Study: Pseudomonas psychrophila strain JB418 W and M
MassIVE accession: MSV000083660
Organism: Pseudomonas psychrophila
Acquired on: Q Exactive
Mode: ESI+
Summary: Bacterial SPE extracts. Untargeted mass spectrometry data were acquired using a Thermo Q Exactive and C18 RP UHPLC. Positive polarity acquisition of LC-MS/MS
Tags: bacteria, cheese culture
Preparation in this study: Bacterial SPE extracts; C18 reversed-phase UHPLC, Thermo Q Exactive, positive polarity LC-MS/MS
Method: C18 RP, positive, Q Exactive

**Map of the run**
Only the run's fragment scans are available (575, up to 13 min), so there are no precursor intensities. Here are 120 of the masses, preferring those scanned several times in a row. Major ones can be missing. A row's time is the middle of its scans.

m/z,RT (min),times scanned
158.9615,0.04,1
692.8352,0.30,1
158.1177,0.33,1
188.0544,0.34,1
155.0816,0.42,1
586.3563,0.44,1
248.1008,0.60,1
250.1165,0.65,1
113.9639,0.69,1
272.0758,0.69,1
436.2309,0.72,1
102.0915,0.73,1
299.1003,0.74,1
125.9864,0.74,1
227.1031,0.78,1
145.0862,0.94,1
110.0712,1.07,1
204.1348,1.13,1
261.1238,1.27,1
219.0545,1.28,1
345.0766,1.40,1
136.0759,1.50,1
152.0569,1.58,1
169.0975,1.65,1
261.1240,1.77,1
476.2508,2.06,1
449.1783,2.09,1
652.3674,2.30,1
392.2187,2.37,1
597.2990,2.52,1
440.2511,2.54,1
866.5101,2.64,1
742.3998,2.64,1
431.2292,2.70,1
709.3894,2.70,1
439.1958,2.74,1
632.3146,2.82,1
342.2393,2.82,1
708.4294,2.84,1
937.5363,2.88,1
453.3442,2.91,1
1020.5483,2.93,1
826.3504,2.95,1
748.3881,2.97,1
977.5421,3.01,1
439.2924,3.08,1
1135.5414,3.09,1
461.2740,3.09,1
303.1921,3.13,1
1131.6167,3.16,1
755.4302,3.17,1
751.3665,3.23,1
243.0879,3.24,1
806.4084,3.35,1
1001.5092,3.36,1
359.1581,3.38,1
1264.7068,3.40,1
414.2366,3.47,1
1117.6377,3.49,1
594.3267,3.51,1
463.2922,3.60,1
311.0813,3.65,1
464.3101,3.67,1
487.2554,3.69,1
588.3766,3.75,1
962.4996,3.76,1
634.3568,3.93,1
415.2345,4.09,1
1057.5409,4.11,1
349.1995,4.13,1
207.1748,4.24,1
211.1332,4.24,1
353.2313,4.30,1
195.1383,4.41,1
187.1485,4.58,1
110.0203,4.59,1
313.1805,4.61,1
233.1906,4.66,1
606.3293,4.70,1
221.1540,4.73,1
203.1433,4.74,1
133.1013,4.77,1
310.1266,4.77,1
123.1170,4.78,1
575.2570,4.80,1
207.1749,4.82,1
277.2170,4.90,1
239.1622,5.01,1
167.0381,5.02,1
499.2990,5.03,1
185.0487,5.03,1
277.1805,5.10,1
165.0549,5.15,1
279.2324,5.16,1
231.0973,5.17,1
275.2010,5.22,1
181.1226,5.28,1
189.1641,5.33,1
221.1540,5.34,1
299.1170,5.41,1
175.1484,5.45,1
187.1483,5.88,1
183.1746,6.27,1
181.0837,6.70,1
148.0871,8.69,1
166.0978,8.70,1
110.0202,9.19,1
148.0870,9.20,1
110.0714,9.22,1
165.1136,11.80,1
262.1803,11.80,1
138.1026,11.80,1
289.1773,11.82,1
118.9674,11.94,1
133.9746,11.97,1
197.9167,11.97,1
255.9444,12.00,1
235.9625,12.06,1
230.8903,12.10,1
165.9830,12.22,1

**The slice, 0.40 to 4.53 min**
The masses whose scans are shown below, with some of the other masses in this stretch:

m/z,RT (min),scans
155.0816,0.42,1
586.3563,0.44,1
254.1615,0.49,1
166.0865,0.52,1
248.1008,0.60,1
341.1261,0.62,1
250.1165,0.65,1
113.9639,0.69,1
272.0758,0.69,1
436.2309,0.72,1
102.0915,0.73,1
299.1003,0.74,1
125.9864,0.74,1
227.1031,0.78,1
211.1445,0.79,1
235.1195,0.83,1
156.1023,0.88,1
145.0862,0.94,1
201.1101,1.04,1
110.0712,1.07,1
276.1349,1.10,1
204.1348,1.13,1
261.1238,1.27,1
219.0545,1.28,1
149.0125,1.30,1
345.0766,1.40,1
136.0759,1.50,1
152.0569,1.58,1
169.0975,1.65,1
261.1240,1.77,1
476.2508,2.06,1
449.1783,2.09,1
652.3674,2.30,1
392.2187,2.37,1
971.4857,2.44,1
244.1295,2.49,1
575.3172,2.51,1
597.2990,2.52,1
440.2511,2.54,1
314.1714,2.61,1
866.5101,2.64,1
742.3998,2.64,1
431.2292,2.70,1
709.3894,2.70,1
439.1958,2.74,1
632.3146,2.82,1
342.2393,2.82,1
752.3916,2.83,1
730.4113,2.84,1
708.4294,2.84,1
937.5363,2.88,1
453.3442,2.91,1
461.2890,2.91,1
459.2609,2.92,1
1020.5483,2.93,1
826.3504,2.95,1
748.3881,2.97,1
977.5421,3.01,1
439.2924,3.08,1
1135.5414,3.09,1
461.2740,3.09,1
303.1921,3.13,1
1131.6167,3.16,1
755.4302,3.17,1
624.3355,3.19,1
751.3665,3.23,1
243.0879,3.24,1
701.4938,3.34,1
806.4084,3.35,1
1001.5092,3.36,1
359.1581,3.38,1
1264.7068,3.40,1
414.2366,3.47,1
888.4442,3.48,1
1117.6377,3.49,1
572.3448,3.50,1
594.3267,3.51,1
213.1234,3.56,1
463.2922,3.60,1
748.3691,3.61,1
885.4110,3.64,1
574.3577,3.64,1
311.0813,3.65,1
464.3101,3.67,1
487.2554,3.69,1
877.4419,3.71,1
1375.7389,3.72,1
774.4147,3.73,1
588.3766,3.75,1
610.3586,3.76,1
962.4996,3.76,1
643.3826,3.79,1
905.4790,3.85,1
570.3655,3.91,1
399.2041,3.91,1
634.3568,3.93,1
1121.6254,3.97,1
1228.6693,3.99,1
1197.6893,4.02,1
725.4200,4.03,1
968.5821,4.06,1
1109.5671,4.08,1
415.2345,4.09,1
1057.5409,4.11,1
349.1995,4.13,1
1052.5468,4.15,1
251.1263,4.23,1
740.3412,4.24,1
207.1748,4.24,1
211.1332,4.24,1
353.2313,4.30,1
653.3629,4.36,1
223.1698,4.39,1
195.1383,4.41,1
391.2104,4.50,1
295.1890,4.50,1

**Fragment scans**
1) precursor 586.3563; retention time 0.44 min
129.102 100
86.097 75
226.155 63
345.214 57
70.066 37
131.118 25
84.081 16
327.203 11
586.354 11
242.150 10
Likely formula C26H47N7O8 ([M+H]+, ion C26H48N7O8+). (p = 1.00).
Annotated peaks: 70.066 C4H8N+ | 84.081 C5H10N+ | 86.097 C5H12N+ | 129.102 C6H13N2O+ | 131.118 C6H15N2O+ | 226.155 C11H20N3O2+ | 242.150 C11H20N3O3+ | 327.203 C15H27N4O4+ | 345.214 C15H29N4O5+ | 586.354 precursor

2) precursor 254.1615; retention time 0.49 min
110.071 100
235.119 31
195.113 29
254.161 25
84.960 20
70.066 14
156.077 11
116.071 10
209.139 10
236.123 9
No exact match. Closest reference: histidyl-dl-valine, CC(C)C(NC(=O)C(N)Cc1c[nH]cn1)C(=O)O ([M+H]+ 255.1452), shifted by -0.9840 (+HN -O). Formula C11H19N5O2, [M+H]+. The link is tentative.
Annotated peaks: 70.066 C4H8N+ | 110.071 C5H8N3+ | 116.071 C5H10NO2+ | 156.077 C6H10N3O2+ loss of C5H10N2 | 195.113 C10H15N2O2+ loss of CH5N3 | 209.139 C10H17N4O+ loss of CH3NO | 254.161 precursor

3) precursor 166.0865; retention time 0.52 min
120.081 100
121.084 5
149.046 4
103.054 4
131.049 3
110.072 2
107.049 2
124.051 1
Phenylalanine, NC(Cc1ccccc1)C(=O)O; C9H11NO2, [M+H]+. No standard was run. (p = 0.93). Class: Carboxylic acids and derivatives.
Possible structures for C9H11NO2 [M+H]+ (probability): Phenylalanine, NC(Cc1ccccc1)C(=O)O 0.93 | something else 0.07
Annotated peaks: 120.081 C8H10N+ phenylalanine immonium

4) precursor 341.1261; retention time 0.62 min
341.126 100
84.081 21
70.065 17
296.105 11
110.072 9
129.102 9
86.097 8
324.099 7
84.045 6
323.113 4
Likely formula C12H22N4O4S ([M+Na]+, ion C12H22N4NaO4S+). (p = 0.98).
Possible structures for C12H22N4O4S [M+Na]+ (probability): CSCCC(NC(C)=O)C(=O)NC(CCC(N)=O)C(N)=O (in silico) 0.12 | something else 0.88
Annotated peaks: 70.065 C4H8N+ | 84.045 C4H6NO+ | 84.081 C5H10N+ | 86.097 C5H12N+ | 110.072 C5H8N3+ | 129.102 C6H13N2O+ | 296.105 C11H19N3NaO3S+ loss of CH3NO | 324.099 C12H19N3NaO4S+ loss of NH3 | 341.126 precursor

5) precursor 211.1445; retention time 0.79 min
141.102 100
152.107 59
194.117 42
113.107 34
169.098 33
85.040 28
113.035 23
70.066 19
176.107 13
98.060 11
Ion formula C11H19N2O2+; adduct and structure open. (p = 1.00). Class: Carboxylic acids and derivatives.
Annotated peaks: 70.066 C4H8N+ | 85.040 C3H5N2O+ | 98.060 C5H8NO+ | 113.035 C4H5N2O2+ loss of C7H14 | 113.107 C6H13N2+ loss of C5H6O2 | 141.102 C7H13N2O+ loss of C4H6O | 152.107 C9H14NO+ loss of C2H5NO | 169.098 C8H13N2O2+ loss of C3H6 | 176.107 C11H14NO+ loss of H2O + NH3 | 194.117 C11H16NO2+ loss of NH3

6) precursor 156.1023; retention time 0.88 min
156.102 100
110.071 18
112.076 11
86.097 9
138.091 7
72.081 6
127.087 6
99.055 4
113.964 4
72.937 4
Best ion formula, uncertain: C8H14NO2+. A better scan would help confirm this.

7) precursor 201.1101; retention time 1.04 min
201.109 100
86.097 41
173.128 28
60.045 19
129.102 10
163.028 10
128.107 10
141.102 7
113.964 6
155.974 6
Fragments with one fitting formula: 141.102 C7H13N2O+, 129.102 C6H13N2O+, 128.107 C7H14NO+. Formula: undetermined. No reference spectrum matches.

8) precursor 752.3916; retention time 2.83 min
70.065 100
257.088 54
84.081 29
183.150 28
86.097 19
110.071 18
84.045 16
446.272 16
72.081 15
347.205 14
Fragments with one fitting formula: 110.071 C5H8N3+, 86.097 C5H12N+, 84.081 C5H10N+, 84.045 C4H6NO+, 72.081 C4H10N+, 70.065 C4H8N+. Possible markers: 110.071 (histidine immonium), 86.097 (leucine or isoleucine immonium), 84.081 (lysine or pipecolate immonium). Formula: undetermined. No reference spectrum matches.

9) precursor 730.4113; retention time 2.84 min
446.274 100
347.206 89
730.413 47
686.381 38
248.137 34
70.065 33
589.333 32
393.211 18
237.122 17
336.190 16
[M+Na]+ of C34H57N7O9; a weak lead is CC(C)C(NC(=O)C(NC(=O)C1CCCN1C(=O)C(N)C(C)O)C(C)C)C(=O)NC(C(=O)N1CCCC1C(=O)N1CCCC1C(=O)O)C(C)C or something close to it. (p = 0.52).
Possible structures for C34H57N7O9 [M+Na]+ (probability): CC(C)C(NC(=O)C(NC(=O)C1CCCN1C(=O)C(N)C(C)O)C(C)C)C(=O)NC(C(=O)N1CCCC1C(=O)N1CCCC1C(=O)O)C(C)C 0.32 | something else 0.68
Annotated peaks: 70.065 C4H8N+ | 248.137 C11H19N3NaO2+ | 589.333 C27H46N6NaO7+ | 730.413 precursor

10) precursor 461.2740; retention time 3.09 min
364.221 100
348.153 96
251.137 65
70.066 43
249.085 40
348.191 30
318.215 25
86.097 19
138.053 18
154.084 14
Fragments with one fitting formula: 86.097 C5H12N+, 70.066 C4H8N+. Possible markers: 86.097 (leucine or isoleucine immonium), 70.066 (proline immonium). Formula: undetermined. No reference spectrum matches.

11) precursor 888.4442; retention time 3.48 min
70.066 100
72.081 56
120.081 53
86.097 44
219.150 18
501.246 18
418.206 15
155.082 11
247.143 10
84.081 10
Likely formula C39H63N9O13 ([M+Na]+, ion C39H63N9NaO13+). (p = 0.80). Class: Polypeptides. This ion alone may not settle the call.
Annotated peaks: 70.066 C4H8N+ | 72.081 C4H10N+ | 84.081 C5H10N+ | 86.097 C5H12N+ | 120.081 C8H10N+ | 155.082 C7H11N2O2+ | 219.150 C13H19N2O+

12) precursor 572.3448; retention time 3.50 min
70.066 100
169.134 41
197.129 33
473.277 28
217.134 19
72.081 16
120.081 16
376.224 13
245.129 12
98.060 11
[M+H]+ of C30H45N5O6; a weak lead is CC(C)CC(NC(=O)C(Cc1ccccc1)NC(=O)C1CCCN1C(=O)C1CCCN1C(=O)C(N)C(C)C)C(=O)O or something close to it. (p = 0.62).
Annotated peaks: 70.066 C4H8N+ | 72.081 C4H10N+ | 98.060 C5H8NO+ | 120.081 C8H10N+ | 169.134 C9H17N2O+ | 197.129 C10H17N2O2+ | 217.134 C13H17N2O+ | 245.129 C14H17N2O2+ | 376.224 C20H30N3O4+ | 473.277 C25H37N4O5+ loss of C5H9NO

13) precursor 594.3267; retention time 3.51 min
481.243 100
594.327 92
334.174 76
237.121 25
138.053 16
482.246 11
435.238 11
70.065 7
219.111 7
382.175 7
Appears at about the same time as scan 12, and the two masses fit one molecule, C30H45N5O6, as [M+H]+ there and [M+Na]+ here. [M+Na]+ of C30H45N5O6; a weak lead is CC(C)CC(NC(=O)C(Cc1ccccc1)NC(=O)C1CCCN1C(=O)C1CCCN1C(=O)C(N)C(C)C)C(=O)O or something close to it. (p = 0.52). Class: Polypeptides.
Possible structures for C30H45N5O6 [M+Na]+ (probability): CC(C)CC(NC(=O)C(Cc1ccccc1)NC(=O)C1CCCN1C(=O)C1CCCN1C(=O)C(N)C(C)C)C(=O)O 0.37 | CCC(C)C(NC(=O)C(Cc1ccccc1)NC(=O)C1CCCN1C(=O)C1CCCN1C(=O)C(N)C(C)C)C(=O)O (in silico) 0.07 | something else 0.56
Annotated peaks: 70.065 C4H8N+ | 138.053 C5H9NNaO2+ | 219.111 C10H16N2NaO2+ | 237.121 C10H18N2NaO3+ | 334.174 C15H25N3NaO4+ | 382.175 C19H25N3NaO4+ | 435.238 C23H32N4NaO3+ | 481.243 C24H34N4NaO5+ | 594.327 precursor

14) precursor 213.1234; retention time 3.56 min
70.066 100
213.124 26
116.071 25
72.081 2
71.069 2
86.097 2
[M+H]+ of C10H16N2O3; a weak lead is Pro-Pro, O=C(O)C1CCCN1C(=O)C1CCCN1 or something close to it. (p = 0.51). Class: Carboxylic acids and derivatives.
Possible structures for C10H16N2O3 [M+H]+ (probability): Pro-Pro, O=C(O)C1CCCN1C(=O)C1CCCN1 0.47 | something else 0.53
Annotated peaks: 70.066 C4H8N+ | 116.071 C5H10NO2+ loss of C5H7NO | 213.124 precursor

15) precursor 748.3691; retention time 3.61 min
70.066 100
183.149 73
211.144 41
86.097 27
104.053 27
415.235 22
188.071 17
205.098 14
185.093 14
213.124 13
[M+H]+ of C35H53N7O9S; a weak lead is CSCCC(NC(=O)C(NC(=O)C(N)C(C)O)C(C)O)C(=O)N1CCCC1C(=O)NC(CC(C)C)C(=O)NC(Cc1c[nH]c2ccccc12)C(=O)O or something close to it. (p = 0.51).
Possible structures for C35H53N7O9S [M+H]+ (probability): CSCCC(NC(=O)C(NC(=O)C(N)C(C)O)C(C)O)C(=O)N1CCCC1C(=O)NC(CC(C)C)C(=O)NC(Cc1c[nH]c2ccccc12)C(=O)O 0.33 | something else 0.67
Annotated peaks: 70.066 C4H8N+ | 86.097 C5H12N+ | 104.053 C4H10NS+ | 183.149 C10H19N2O+ | 185.093 C8H13N2O3+ | 205.098 C11H13N2O2+ | 211.144 C11H19N2O2+ | 213.124 C10H17N2O3+

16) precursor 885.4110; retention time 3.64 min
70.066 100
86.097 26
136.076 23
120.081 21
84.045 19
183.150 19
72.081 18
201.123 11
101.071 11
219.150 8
Likely formula C43H58N8O11 ([M+Na]+, ion C43H58N8NaO11+). (p = 0.83). Class: Polypeptides. This ion alone may not settle the call.
Annotated peaks: 70.066 C4H8N+ | 72.081 C4H10N+ | 84.045 C4H6NO+ | 86.097 C5H12N+ | 101.071 C4H9N2O+ | 120.081 C8H10N+ | 136.076 C8H10NO+ | 183.150 C10H19N2O+ | 201.123 C9H17N2O3+ | 219.150 C13H19N2O+

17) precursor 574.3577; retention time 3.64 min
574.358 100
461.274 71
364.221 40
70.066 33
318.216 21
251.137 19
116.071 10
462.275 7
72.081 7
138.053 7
Likely formula C28H49N5O6 ([M+Na]+, ion C28H49N5NaO6+). (p = 0.89).
Possible structures for C28H49N5O6 [M+Na]+ (probability): CCC(C)C(N)C(=O)N1CCCC1C(=O)NC(C(=O)N1CCCC1C(=O)NC(C(=O)O)C(C)CC)C(C)CC (in silico) 0.14 | CC(C)CC(N)C(=O)N1CCCC1C(=O)NC(CC(C)C)C(=O)N1CCCC1C(=O)NC(CC(C)C)C(=O)O 0.07 | something else 0.79
Annotated peaks: 70.066 C4H8N+ | 72.081 C4H10N+ | 116.071 C5H10NO2+ | 138.053 C5H9NNaO2+ | 251.137 C11H20N2NaO3+ | 318.216 C16H29N3NaO2+ | 364.221 C17H31N3NaO4+ | 461.274 C22H38N4NaO5+ | 574.358 precursor

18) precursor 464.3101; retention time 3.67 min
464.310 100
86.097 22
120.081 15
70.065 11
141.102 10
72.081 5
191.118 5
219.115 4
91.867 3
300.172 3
Likely formula C23H43N3O5 ([M+Na]+, ion C23H43N3NaO5+). This ion alone may not settle the call. (p = 0.75).
Annotated peaks: 70.065 C4H8N+ | 72.081 C4H10N+ | 86.097 C5H12N+ | 120.081 C8H10N+ | 141.102 C7H13N2O+ | 191.118 C11H15N2O+ | 464.310 precursor

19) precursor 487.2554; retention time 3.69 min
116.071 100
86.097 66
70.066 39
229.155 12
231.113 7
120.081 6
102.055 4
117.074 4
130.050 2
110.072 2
Best ion formula, uncertain: C25H35N4O6+. (p = 0.66).
Possible structures for C25H34N4O6 [M+H]+ (probability): CC(C)CC(NC(=O)C(Cc1ccccc1)NC(=O)C1CCC(=O)N1)C(=O)N1CCCC1C(=O)O (in silico) 0.14 | something else 0.86
Annotated peaks: 70.066 C4H8N+ | 86.097 C5H12N+ | 116.071 C5H10NO2+ | 120.081 C8H10N+ | 229.155 C11H21N2O3+ | 231.113 C13H15N2O2+

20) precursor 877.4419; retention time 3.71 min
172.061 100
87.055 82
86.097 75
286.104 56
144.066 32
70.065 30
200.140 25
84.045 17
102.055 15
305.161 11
Best ion formula, uncertain: C39H61N10O13+. (p = 0.72).
Annotated peaks: 70.065 C4H8N+ | 84.045 C4H6NO+ | 86.097 C5H12N+ | 87.055 C3H7N2O+ | 102.055 C4H8NO2+ | 144.066 C6H10NO3+ | 172.061 C7H10NO4+ | 200.140 C9H18N3O2+ | 286.104 C11H16N3O6+ | 305.161 C15H21N4O3+

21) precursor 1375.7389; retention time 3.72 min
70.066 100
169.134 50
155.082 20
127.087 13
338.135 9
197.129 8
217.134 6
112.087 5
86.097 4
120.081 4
Fragments with one fitting formula: 169.134 C9H17N2O+, 155.082 C7H11N2O2+, 127.087 C6H11N2O+, 112.087 C5H10N3+, 70.066 C4H8N+. Possible markers: 70.066 (proline immonium). Formula: undetermined. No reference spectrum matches.

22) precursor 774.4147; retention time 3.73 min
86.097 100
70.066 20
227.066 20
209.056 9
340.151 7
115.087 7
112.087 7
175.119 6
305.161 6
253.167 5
Best ion formula, uncertain: C36H56N9O10+. (p = 0.74).
Annotated peaks: 70.066 C4H8N+ | 86.097 C5H12N+ | 112.087 C5H10N3+ | 115.087 C5H11N2O+ | 175.119 C6H15N4O2+ | 209.056 C9H9N2O4+ | 227.066 C9H11N2O5+ | 253.167 C12H21N4O2+ | 305.161 C15H21N4O3+

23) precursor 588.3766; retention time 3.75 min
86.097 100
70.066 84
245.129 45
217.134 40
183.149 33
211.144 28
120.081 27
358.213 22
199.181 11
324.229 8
[M+H]+ of C31H49N5O6; a weak lead is CCC(C)C(NC(=O)C1CCCN1C(=O)C(N)Cc1ccccc1)C(=O)NC(CC(C)C)C(=O)NC(C(=O)O)C(C)C or something close to it. (p = 0.53). Class: Polypeptides.
Annotated peaks: 70.066 C4H8N+ | 86.097 C5H12N+ | 120.081 C8H10N+ | 183.149 C10H19N2O+ | 199.181 C11H23N2O+ | 211.144 C11H19N2O2+ | 217.134 C13H17N2O+ | 245.129 C14H17N2O2+ | 324.229 C17H30N3O3+ | 358.213 C20H28N3O3+

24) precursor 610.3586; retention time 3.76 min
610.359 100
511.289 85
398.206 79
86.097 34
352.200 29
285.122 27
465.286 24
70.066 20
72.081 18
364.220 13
Elutes with scan 23, and the two masses fit one molecule, C31H49N5O6, as [M+H]+ there and [M+Na]+ here. Without that clue: [M+Na]+ of C31H49N5O6; a weak lead is CCC(C)C(NC(=O)C(NC(=O)C1CCCN1C(=O)C(N)Cc1ccccc1)C(C)CC)C(=O)NC(C(=O)O)C(C)C or something close to it. (p = 0.52). Class: Polypeptides.
Annotated peaks: 70.066 C4H8N+ | 72.081 C4H10N+ | 86.097 C5H12N+ | 285.122 C14H18N2NaO3+ | 352.200 C19H27N3NaO2+ | 398.206 C20H29N3NaO4+ | 511.289 C26H40N4NaO5+ loss of C5H9NO | 610.359 precursor

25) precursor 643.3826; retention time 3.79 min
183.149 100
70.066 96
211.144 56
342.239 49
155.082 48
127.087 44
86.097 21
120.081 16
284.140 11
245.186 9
Likely formula C33H50N6O7 ([M+H]+, ion C33H51N6O7+). (p = 0.99).
Possible structures for C33H50N6O7 [M+H]+ (probability): CCC(C)C(NC(=O)C(NC(=O)C1CCCN1C(=O)C(Cc1ccccc1)NC(=O)C1CCCN1C(=O)CN)C(C)CC)C(=O)O 0.20 | CCC(C)C(NC(=O)C1CCCN1C(=O)C(Cc1ccccc1)NC(=O)C1CCCN1C(=O)CN)C(=O)NC(CC(C)C)C(=O)O 0.08 | something else 0.72
Annotated peaks: 70.066 C4H8N+ | 86.097 C5H12N+ | 120.081 C8H10N+ | 127.087 C6H11N2O+ | 155.082 C7H11N2O2+ | 183.149 C10H19N2O+ | 211.144 C11H19N2O2+ | 245.186 C12H25N2O3+ | 284.140 C16H18N3O2+ | 342.239 C17H32N3O4+

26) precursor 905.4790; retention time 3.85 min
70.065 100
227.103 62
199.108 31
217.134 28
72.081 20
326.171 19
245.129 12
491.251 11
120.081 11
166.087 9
[M+H]+ of C46H64N8O11; a weak lead is CC(NC(=O)C(N)C(C)C)C(=O)N1CCCC1C(=O)NC(Cc1ccccc1)C(=O)N1CCCC1C(=O)NC(CCC(=O)O)C(=O)NC(C(=O)NC(Cc1ccccc1)C(=O)O)C(C)C or something close to it. (p = 0.53).
Possible structures for C46H64N8O11 [M+H]+ (probability): CC(NC(=O)C(N)C(C)C)C(=O)N1CCCC1C(=O)NC(Cc1ccccc1)C(=O)N1CCCC1C(=O)NC(CCC(=O)O)C(=O)NC(C(=O)NC(Cc1ccccc1)C(=O)O)C(C)C 0.33 | CC(NC(=O)C(NC(=O)C(N)Cc1ccccc1)C(C)C)C(=O)N1CCCC1C(=O)NC(Cc1ccccc1)C(=O)N1CCCC1C(=O)NC(CCC(=O)O)C(=O)NC(C(=O)O)C(C)C 0.04 | something else 0.63
Annotated peaks: 70.065 C4H8N+ | 72.081 C4H10N+ | 120.081 C8H10N+ | 166.087 C9H12NO2+ | 199.108 C9H15N2O3+ | 217.134 C13H17N2O+ | 227.103 C10H15N2O4+ | 245.129 C14H17N2O2+ | 326.171 C15H24N3O5+

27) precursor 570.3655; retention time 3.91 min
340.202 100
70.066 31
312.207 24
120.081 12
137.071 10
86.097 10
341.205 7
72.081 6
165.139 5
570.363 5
Best ion formula, uncertain: C31H48N5O5+. This ion alone may not settle the call. (p = 0.58).
Annotated peaks: 70.066 C4H8N+ | 72.081 C4H10N+ | 86.097 C5H12N+ | 120.081 C8H10N+ | 137.071 C7H9N2O+ | 165.139 C10H17N2+ | 312.207 C19H26N3O+ | 340.202 C20H26N3O2+ | 570.363 precursor

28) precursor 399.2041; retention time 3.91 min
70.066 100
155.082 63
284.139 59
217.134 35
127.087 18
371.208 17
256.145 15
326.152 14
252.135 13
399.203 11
Likely formula C21H26N4O4 ([M+H]+, ion C21H27N4O4+). (p = 0.78).
Annotated peaks: 70.066 C4H8N+ | 127.087 C6H11N2O+ | 155.082 C7H11N2O2+ | 217.134 C13H17N2O+ | 252.135 C12H18N3O3+ | 256.145 C15H18N3O+ | 284.139 C16H18N3O2+ | 371.208 C20H27N4O3+ loss of CO | 399.203 precursor

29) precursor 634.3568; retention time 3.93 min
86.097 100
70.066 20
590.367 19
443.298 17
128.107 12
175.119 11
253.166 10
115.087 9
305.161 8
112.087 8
Likely formula C30H47N7O8 ([M+H]+, ion C30H48N7O8+). (p = 0.82). Class: Carboxylic acids and derivatives.
Annotated peaks: 70.066 C4H8N+ | 86.097 C5H12N+ | 112.087 C5H10N3+ | 115.087 C5H11N2O+ | 128.107 C7H14NO+ | 175.119 C6H15N4O2+ | 253.166 C12H21N4O2+ | 305.161 C15H21N4O3+ | 443.298 C20H39N6O5+ | 590.367 C29H48N7O6+ loss of CO2

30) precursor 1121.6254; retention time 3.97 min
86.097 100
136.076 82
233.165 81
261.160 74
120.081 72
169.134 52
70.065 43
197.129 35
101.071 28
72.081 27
Best ion formula, uncertain: C56H85N10O14+. (p = 0.81).
Annotated peaks: 70.065 C4H8N+ | 72.081 C4H10N+ | 86.097 C5H12N+ | 101.071 C4H9N2O+ | 120.081 C8H10N+ | 136.076 C8H10NO+ | 169.134 C9H17N2O+ | 197.129 C10H17N2O2+ | 233.165 C14H21N2O+ | 261.160 C15H21N2O2+

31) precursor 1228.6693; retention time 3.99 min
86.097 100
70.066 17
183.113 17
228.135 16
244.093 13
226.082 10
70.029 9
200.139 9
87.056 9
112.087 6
Fragments with one fitting formula: 112.087 C5H10N3+, 87.056 C3H7N2O+, 86.097 C5H12N+, 70.066 C4H8N+, 70.029 C3H4NO+. Possible markers: 86.097 (leucine or isoleucine immonium), 70.066 (proline immonium). Formula: undetermined. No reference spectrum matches.

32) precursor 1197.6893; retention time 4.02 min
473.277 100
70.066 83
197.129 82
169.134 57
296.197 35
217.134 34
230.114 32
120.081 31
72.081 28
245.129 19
Fragments with one fitting formula: 169.134 C9H17N2O+, 120.081 C8H10N+, 72.081 C4H10N+, 70.066 C4H8N+. Possible markers: 120.081 (phenylalanine immonium), 70.066 (proline immonium). Formula: undetermined. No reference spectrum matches.

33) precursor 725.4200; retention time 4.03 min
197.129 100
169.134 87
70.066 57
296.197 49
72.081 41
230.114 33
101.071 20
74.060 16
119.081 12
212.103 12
Likely formula C33H56N8O10 ([M+H]+, ion C33H57N8O10+). (p = 0.79). Class: Carboxylic acids and derivatives.
Annotated peaks: 70.066 C4H8N+ | 72.081 C4H10N+ | 74.060 C3H8NO+ | 101.071 C4H9N2O+ | 119.081 C4H11N2O2+ | 169.134 C9H17N2O+ | 197.129 C10H17N2O2+ | 212.103 C9H14N3O3+ | 230.114 C9H16N3O4+ | 296.197 C15H26N3O3+

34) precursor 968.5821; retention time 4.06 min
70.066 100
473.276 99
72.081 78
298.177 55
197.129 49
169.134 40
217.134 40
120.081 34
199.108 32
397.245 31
[M+H]+ of C49H77N9O11; a weak lead is CC(C)CC(NC(=O)C(Cc1ccccc1)NC(=O)C1CCCN1C(=O)C1CCCN1C(=O)C(NC(=O)C(NC(=O)C(NC(=O)C1CCCN1C(=O)C(N)C(C)O)C(C)C)C(C)C)C(C)C)C(=O)O or something close to it. (p = 0.51). Class: Polypeptides.
Possible structures for C49H77N9O11 [M+H]+ (probability): CC(C)CC(NC(=O)C(Cc1ccccc1)NC(=O)C1CCCN1C(=O)C1CCCN1C(=O)C(NC(=O)C(NC(=O)C(NC(=O)C1CCCN1C(=O)C(N)C(C)O)C(C)C)C(C)C)C(C)C)C(=O)O 0.29 | something else 0.71
Annotated peaks: 70.066 C4H8N+ | 72.081 C4H10N+ | 120.081 C8H10N+ | 169.134 C9H17N2O+ | 197.129 C10H17N2O2+ | 199.108 C9H15N2O3+ | 217.134 C13H17N2O+ | 298.177 C14H24N3O4+

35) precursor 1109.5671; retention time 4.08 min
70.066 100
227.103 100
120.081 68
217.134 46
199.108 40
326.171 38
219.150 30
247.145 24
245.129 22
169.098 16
[M+H]+ of C57H76N10O13; a weak lead is CC(NC(=O)C(NC(=O)C(N)Cc1ccccc1)C(C)C)C(=O)N1CCCC1C(=O)NC(Cc1ccccc1)C(=O)N1CCCC1C(=O)NC(CCC(=O)O)C(=O)NC(C(=O)NC(Cc1ccccc1)C(=O)NCC(=O)O)C(C)C or something close to it. (p = 0.50).
Possible structures for C57H76N10O13 [M+H]+ (probability): CC(NC(=O)C(NC(=O)C(N)Cc1ccccc1)C(C)C)C(=O)N1CCCC1C(=O)NC(Cc1ccccc1)C(=O)N1CCCC1C(=O)NC(CCC(=O)O)C(=O)NC(C(=O)NC(Cc1ccccc1)C(=O)NCC(=O)O)C(C)C 0.22 | something else 0.78
Annotated peaks: 70.066 C4H8N+ | 120.081 C8H10N+ | 169.098 C8H13N2O2+ | 199.108 C9H15N2O3+ | 217.134 C13H17N2O+ | 219.150 C13H19N2O+ | 227.103 C10H15N2O4+ | 245.129 C14H17N2O2+ | 247.145 C14H19N2O2+ | 326.171 C15H24N3O5+

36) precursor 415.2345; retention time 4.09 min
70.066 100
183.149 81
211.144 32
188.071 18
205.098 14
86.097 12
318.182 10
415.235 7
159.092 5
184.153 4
Likely formula C22H30N4O4 ([M+H]+, ion C22H31N4O4+). (p = 1.00).
Possible structures for C22H30N4O4 [M+H]+ (probability): CC(C)CC(NC(=O)C1CCCN1)C(=O)NC(Cc1c[nH]c2ccccc12)C(=O)O 0.23 | CCC(C)C(NC(=O)C1CCCN1)C(=O)NC(Cc1c[nH]c2ccccc12)C(=O)O 0.10 | something else 0.67
Annotated peaks: 70.066 C4H8N+ | 86.097 C5H12N+ | 159.092 C10H11N2+ | 183.149 C10H19N2O+ | 188.071 C11H10NO2+ | 205.098 C11H13N2O2+ | 211.144 C11H19N2O2+ | 318.182 C17H24N3O3+ loss of C5H7NO | 415.235 precursor

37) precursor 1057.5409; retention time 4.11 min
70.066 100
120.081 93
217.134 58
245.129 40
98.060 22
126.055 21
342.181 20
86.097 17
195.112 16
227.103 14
Fragments with one fitting formula: 126.055 C6H8NO2+, 120.081 C8H10N+, 98.060 C5H8NO+, 86.097 C5H12N+, 70.066 C4H8N+. Possible markers: 120.081 (phenylalanine immonium), 86.097 (leucine or isoleucine immonium), 70.066 (proline immonium). Formula: undetermined. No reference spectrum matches.

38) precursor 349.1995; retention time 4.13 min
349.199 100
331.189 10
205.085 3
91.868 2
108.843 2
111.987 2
Best ion formula, uncertain: C18H30NaO5+. (p = 0.83).
Annotated peaks: 205.085 C10H14NaO3+ | 331.189 C18H28NaO4+ loss of H2O | 349.199 precursor

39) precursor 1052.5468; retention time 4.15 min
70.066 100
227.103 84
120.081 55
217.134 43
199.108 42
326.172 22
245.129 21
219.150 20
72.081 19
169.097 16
[M+H]+ of C55H73N9O12; a weak lead is CC(NC(=O)C(NC(=O)C(N)Cc1ccccc1)C(C)C)C(=O)N1CCCC1C(=O)NC(Cc1ccccc1)C(=O)N1CCCC1C(=O)NC(CCC(=O)O)C(=O)NC(C(=O)NC(Cc1ccccc1)C(=O)O)C(C)C or something close to it. (p = 0.64). Class: Carboxylic acids and derivatives.
Annotated peaks: 70.066 C4H8N+ | 72.081 C4H10N+ | 120.081 C8H10N+ | 169.097 C8H13N2O2+ | 199.108 C9H15N2O3+ | 217.134 C13H17N2O+ | 219.150 C13H19N2O+ | 227.103 C10H15N2O4+ | 245.129 C14H17N2O2+

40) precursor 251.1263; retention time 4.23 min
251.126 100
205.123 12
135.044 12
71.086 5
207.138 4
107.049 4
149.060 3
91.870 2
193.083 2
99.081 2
Best ion formula, uncertain: C12H20NaO4+. This ion alone may not settle the call. (p = 0.73).
Annotated peaks: 71.086 C5H11+ | 99.081 C6H11O+ | 107.049 C7H7O+ | 135.044 C8H7O2+ | 149.060 C9H9O2+ | 193.083 C9H14NaO3+ loss of C3H6O | 251.126 precursor

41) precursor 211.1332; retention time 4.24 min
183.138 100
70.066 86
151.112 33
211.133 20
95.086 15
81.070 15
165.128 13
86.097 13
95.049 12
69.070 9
Losses from the precursor: CO to 183.138, CH2O2 to 165.128, C2H4O2 to 151.112. Fragments with one fitting formula: 165.128 C11H17O+, 151.112 C10H15O+, 95.086 C7H11+, 95.049 C6H7O+, 86.097 C5H12N+, 81.070 C6H9+, 69.070 C5H9+. Formula: undetermined. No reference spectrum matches.

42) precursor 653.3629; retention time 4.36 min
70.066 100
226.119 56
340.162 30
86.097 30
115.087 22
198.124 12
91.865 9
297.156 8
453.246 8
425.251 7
Likely formula C29H48N8O9 ([M+H]+, ion C29H49N8O9+). (p = 0.87).
Annotated peaks: 70.066 C4H8N+ | 86.097 C5H12N+ | 115.087 C5H11N2O+ | 198.124 C9H16N3O2+ | 226.119 C10H16N3O3+ | 453.246 C20H33N6O6+

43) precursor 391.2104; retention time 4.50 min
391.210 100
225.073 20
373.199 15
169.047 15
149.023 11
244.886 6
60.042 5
Likely formula C20H32O6 ([M+Na]+, ion C20H32NaO6+). (p = 0.74).
Annotated peaks: 149.023 C8H5O3+ | 169.047 C6H10NaO4+ | 225.073 C9H14NaO5+ | 373.199 C20H30NaO5+ loss of H2O | 391.210 precursor

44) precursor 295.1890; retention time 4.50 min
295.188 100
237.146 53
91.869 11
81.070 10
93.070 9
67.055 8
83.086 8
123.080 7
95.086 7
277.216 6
Fragments with one fitting formula: 123.080 C8H11O+, 95.086 C7H11+, 93.070 C7H9+, 83.086 C6H11+, 81.070 C6H9+, 67.055 C5H7+. Formula: undetermined. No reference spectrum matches.

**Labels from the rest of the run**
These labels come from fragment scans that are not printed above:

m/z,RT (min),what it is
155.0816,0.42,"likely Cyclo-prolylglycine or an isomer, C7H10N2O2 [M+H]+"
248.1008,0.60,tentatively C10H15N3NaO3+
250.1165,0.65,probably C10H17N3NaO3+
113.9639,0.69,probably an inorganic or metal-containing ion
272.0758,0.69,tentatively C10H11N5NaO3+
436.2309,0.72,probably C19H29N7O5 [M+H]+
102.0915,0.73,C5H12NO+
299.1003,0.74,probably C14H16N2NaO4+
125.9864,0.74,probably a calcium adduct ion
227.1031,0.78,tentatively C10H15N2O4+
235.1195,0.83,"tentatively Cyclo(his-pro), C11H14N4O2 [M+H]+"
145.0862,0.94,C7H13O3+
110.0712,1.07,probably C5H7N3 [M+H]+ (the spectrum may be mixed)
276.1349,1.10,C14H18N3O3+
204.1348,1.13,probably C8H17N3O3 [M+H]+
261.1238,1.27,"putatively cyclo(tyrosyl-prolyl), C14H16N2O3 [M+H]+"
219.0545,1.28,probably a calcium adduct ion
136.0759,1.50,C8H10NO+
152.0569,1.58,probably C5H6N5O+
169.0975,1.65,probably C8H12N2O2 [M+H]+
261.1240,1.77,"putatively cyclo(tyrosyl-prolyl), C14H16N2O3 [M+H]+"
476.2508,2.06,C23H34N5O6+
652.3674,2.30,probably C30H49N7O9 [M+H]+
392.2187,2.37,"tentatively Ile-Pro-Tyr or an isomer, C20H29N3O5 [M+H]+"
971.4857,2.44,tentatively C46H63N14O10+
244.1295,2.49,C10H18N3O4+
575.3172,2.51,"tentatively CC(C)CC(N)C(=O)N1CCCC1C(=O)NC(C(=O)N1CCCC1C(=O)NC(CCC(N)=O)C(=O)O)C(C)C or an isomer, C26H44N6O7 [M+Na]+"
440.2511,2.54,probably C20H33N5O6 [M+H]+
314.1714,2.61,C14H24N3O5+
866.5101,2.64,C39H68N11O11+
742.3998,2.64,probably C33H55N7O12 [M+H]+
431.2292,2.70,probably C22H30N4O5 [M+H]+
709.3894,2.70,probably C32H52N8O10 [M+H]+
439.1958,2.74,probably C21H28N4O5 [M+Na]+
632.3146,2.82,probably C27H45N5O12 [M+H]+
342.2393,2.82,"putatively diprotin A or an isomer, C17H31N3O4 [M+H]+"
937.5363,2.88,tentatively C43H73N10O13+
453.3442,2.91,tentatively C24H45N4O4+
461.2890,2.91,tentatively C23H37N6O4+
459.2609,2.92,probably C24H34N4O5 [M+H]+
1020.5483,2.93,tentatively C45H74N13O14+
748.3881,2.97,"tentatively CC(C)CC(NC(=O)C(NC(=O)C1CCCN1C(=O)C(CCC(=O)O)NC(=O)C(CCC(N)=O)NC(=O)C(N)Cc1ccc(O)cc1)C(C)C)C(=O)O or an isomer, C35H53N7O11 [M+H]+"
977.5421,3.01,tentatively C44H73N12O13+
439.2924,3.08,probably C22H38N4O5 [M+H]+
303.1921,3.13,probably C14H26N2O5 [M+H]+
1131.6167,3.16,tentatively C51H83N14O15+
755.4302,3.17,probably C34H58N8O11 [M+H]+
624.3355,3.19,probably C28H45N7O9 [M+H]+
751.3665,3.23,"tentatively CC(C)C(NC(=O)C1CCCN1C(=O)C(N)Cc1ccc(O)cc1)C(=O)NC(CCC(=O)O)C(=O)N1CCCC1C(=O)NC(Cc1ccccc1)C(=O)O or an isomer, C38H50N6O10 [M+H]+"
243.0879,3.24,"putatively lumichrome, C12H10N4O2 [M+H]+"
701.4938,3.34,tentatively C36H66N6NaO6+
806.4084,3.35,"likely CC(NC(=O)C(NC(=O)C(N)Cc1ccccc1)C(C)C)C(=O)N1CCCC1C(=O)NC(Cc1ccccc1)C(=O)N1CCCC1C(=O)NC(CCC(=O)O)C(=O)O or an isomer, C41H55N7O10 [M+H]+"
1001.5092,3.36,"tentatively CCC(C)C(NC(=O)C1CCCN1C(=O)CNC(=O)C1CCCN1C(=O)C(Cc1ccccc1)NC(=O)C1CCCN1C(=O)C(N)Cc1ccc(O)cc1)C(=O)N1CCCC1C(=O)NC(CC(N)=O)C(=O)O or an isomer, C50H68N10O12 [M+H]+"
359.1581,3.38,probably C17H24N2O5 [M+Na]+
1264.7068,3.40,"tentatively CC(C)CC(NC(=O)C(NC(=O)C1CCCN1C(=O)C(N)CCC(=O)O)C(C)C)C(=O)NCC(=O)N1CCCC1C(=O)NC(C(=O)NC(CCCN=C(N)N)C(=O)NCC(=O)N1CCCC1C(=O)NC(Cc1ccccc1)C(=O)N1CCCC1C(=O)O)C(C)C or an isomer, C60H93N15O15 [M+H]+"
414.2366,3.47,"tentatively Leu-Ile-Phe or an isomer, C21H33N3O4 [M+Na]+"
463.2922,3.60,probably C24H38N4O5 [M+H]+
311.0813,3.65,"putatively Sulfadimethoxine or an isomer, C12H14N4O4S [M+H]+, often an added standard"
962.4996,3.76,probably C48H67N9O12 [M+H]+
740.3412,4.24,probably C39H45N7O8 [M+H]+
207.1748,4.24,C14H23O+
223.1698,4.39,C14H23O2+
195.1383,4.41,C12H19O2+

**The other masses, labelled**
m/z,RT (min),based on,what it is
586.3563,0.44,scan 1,probably C26H47N7O8 [M+H]+
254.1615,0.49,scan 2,probably C11H19N5O2 [M+H]+
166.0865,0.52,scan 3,"Phenylalanine, C9H11NO2 [M+H]+"
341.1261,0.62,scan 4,probably C12H22N4O4S [M+Na]+
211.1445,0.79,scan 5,C11H19N2O2+
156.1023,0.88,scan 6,tentatively C8H14NO2+
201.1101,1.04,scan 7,no label
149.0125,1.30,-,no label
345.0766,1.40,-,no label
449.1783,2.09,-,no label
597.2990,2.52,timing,probably [M+2Na-H]+ of the molecule that gives 575.3172 (C26H44N6O7)
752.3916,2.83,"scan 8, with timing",probably [M+2Na-H]+ of the molecule that gives 730.4113 (C34H57N7O9)
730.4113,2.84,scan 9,"tentatively CC(C)C(NC(=O)C(NC(=O)C1CCCN1C(=O)C(N)C(C)O)C(C)C)C(=O)NC(C(=O)N1CCCC1C(=O)N1CCCC1C(=O)O)C(C)C or an isomer, C34H57N7O9 [M+Na]+"
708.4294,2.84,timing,probably [M+H]+ of the molecule that gives 730.4113 (C34H57N7O9)
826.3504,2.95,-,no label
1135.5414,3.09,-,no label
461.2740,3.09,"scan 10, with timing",probably [M+Na]+ of the molecule that gives 439.2924 (C22H38N4O5)
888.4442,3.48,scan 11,probably C39H63N9O13 [M+Na]+
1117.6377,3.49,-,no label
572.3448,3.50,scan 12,"tentatively CC(C)CC(NC(=O)C(Cc1ccccc1)NC(=O)C1CCCN1C(=O)C1CCCN1C(=O)C(N)C(C)C)C(=O)O or an isomer, C30H45N5O6 [M+H]+"
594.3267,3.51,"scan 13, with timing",probably [M+Na]+ of the molecule that gives 572.3448 (C30H45N5O6)
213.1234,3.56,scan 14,"tentatively Pro-Pro or an isomer, C10H16N2O3 [M+H]+"
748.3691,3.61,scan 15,"tentatively CSCCC(NC(=O)C(NC(=O)C(N)C(C)O)C(C)O)C(=O)N1CCCC1C(=O)NC(CC(C)C)C(=O)NC(Cc1c[nH]c2ccccc12)C(=O)O or an isomer, C35H53N7O9S [M+H]+"
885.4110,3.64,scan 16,probably C43H58N8O11 [M+Na]+
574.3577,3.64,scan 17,probably C28H49N5O6 [M+Na]+
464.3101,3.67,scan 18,probably C23H43N3O5 [M+Na]+
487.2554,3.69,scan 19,tentatively C25H35N4O6+
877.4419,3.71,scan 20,tentatively C39H61N10O13+
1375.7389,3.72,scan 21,no label
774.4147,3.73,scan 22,tentatively C36H56N9O10+
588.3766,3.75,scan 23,"tentatively CCC(C)C(NC(=O)C1CCCN1C(=O)C(N)Cc1ccccc1)C(=O)NC(CC(C)C)C(=O)NC(C(=O)O)C(C)C or an isomer, C31H49N5O6 [M+H]+"
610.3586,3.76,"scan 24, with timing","tentatively CCC(C)C(NC(=O)C(NC(=O)C1CCCN1C(=O)C(N)Cc1ccccc1)C(C)CC)C(=O)NC(C(=O)O)C(C)C or an isomer, C31H49N5O6 [M+Na]+, though it may just be [M+Na]+ of the molecule that gives 588.3766 (C31H49N5O6)"
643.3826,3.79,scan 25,probably C33H50N6O7 [M+H]+
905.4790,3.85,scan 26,"tentatively CC(NC(=O)C(N)C(C)C)C(=O)N1CCCC1C(=O)NC(Cc1ccccc1)C(=O)N1CCCC1C(=O)NC(CCC(=O)O)C(=O)NC(C(=O)NC(Cc1ccccc1)C(=O)O)C(C)C or an isomer, C46H64N8O11 [M+H]+"
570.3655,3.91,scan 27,tentatively C31H48N5O5+
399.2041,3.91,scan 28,probably C21H26N4O4 [M+H]+
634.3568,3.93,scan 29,probably C30H47N7O8 [M+H]+
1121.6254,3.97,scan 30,tentatively C56H85N10O14+
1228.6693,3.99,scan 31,no label
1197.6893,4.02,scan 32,no label
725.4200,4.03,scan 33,probably C33H56N8O10 [M+H]+
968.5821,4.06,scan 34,"tentatively CC(C)CC(NC(=O)C(Cc1ccccc1)NC(=O)C1CCCN1C(=O)C1CCCN1C(=O)C(NC(=O)C(NC(=O)C(NC(=O)C1CCCN1C(=O)C(N)C(C)O)C(C)C)C(C)C)C(C)C)C(=O)O or an isomer, C49H77N9O11 [M+H]+"
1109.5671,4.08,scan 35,"tentatively CC(NC(=O)C(NC(=O)C(N)Cc1ccccc1)C(C)C)C(=O)N1CCCC1C(=O)NC(Cc1ccccc1)C(=O)N1CCCC1C(=O)NC(CCC(=O)O)C(=O)NC(C(=O)NC(Cc1ccccc1)C(=O)NCC(=O)O)C(C)C or an isomer, C57H76N10O13 [M+H]+"
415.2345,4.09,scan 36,probably C22H30N4O4 [M+H]+
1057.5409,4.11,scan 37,no label
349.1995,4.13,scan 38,tentatively C18H30NaO5+
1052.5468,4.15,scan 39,"tentatively CC(NC(=O)C(NC(=O)C(N)Cc1ccccc1)C(C)C)C(=O)N1CCCC1C(=O)NC(Cc1ccccc1)C(=O)N1CCCC1C(=O)NC(CCC(=O)O)C(=O)NC(C(=O)NC(Cc1ccccc1)C(=O)O)C(C)C or an isomer, C55H73N9O12 [M+H]+"
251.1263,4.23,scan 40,tentatively C12H20NaO4+
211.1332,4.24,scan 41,no label
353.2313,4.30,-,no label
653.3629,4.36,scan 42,probably C29H48N8O9 [M+H]+
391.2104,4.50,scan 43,probably C20H32O6 [M+Na]+
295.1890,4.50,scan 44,no label

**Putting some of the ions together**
- At 2.51 min, 2 masses probably come from one molecule, tentatively CC(C)CC(N)C(=O)N1CCCC1C(=O)NC(C(=O)N1CCCC1C(=O)NC(CCC(N)=O)C(=O)O)C(C)C or an isomer (C26H44N6O7): 575.3172 [M+Na]+ and 597.2990 [M+2Na-H]+.
- At 2.84 min, 3 masses probably come from one molecule, tentatively CC(C)C(NC(=O)C(NC(=O)C1CCCN1C(=O)C(N)C(C)O)C(C)C)C(=O)NC(C(=O)N1CCCC1C(=O)N1CCCC1C(=O)O)C(C)C or an isomer (C34H57N7O9): 730.4113 [M+Na]+, 708.4294 [M+H]+ and 752.3916 [M+2Na-H]+.
- At 3.08 min, 2 masses probably come from one molecule, C22H38N4O5: 439.2924 [M+H]+ and 461.2740 [M+Na]+.
- At 3.50 min, 2 masses probably come from one molecule, tentatively CC(C)CC(NC(=O)C(Cc1ccccc1)NC(=O)C1CCCN1C(=O)C1CCCN1C(=O)C(N)C(C)C)C(=O)O or an isomer (C30H45N5O6): 572.3448 [M+H]+ and 594.3267 [M+Na]+.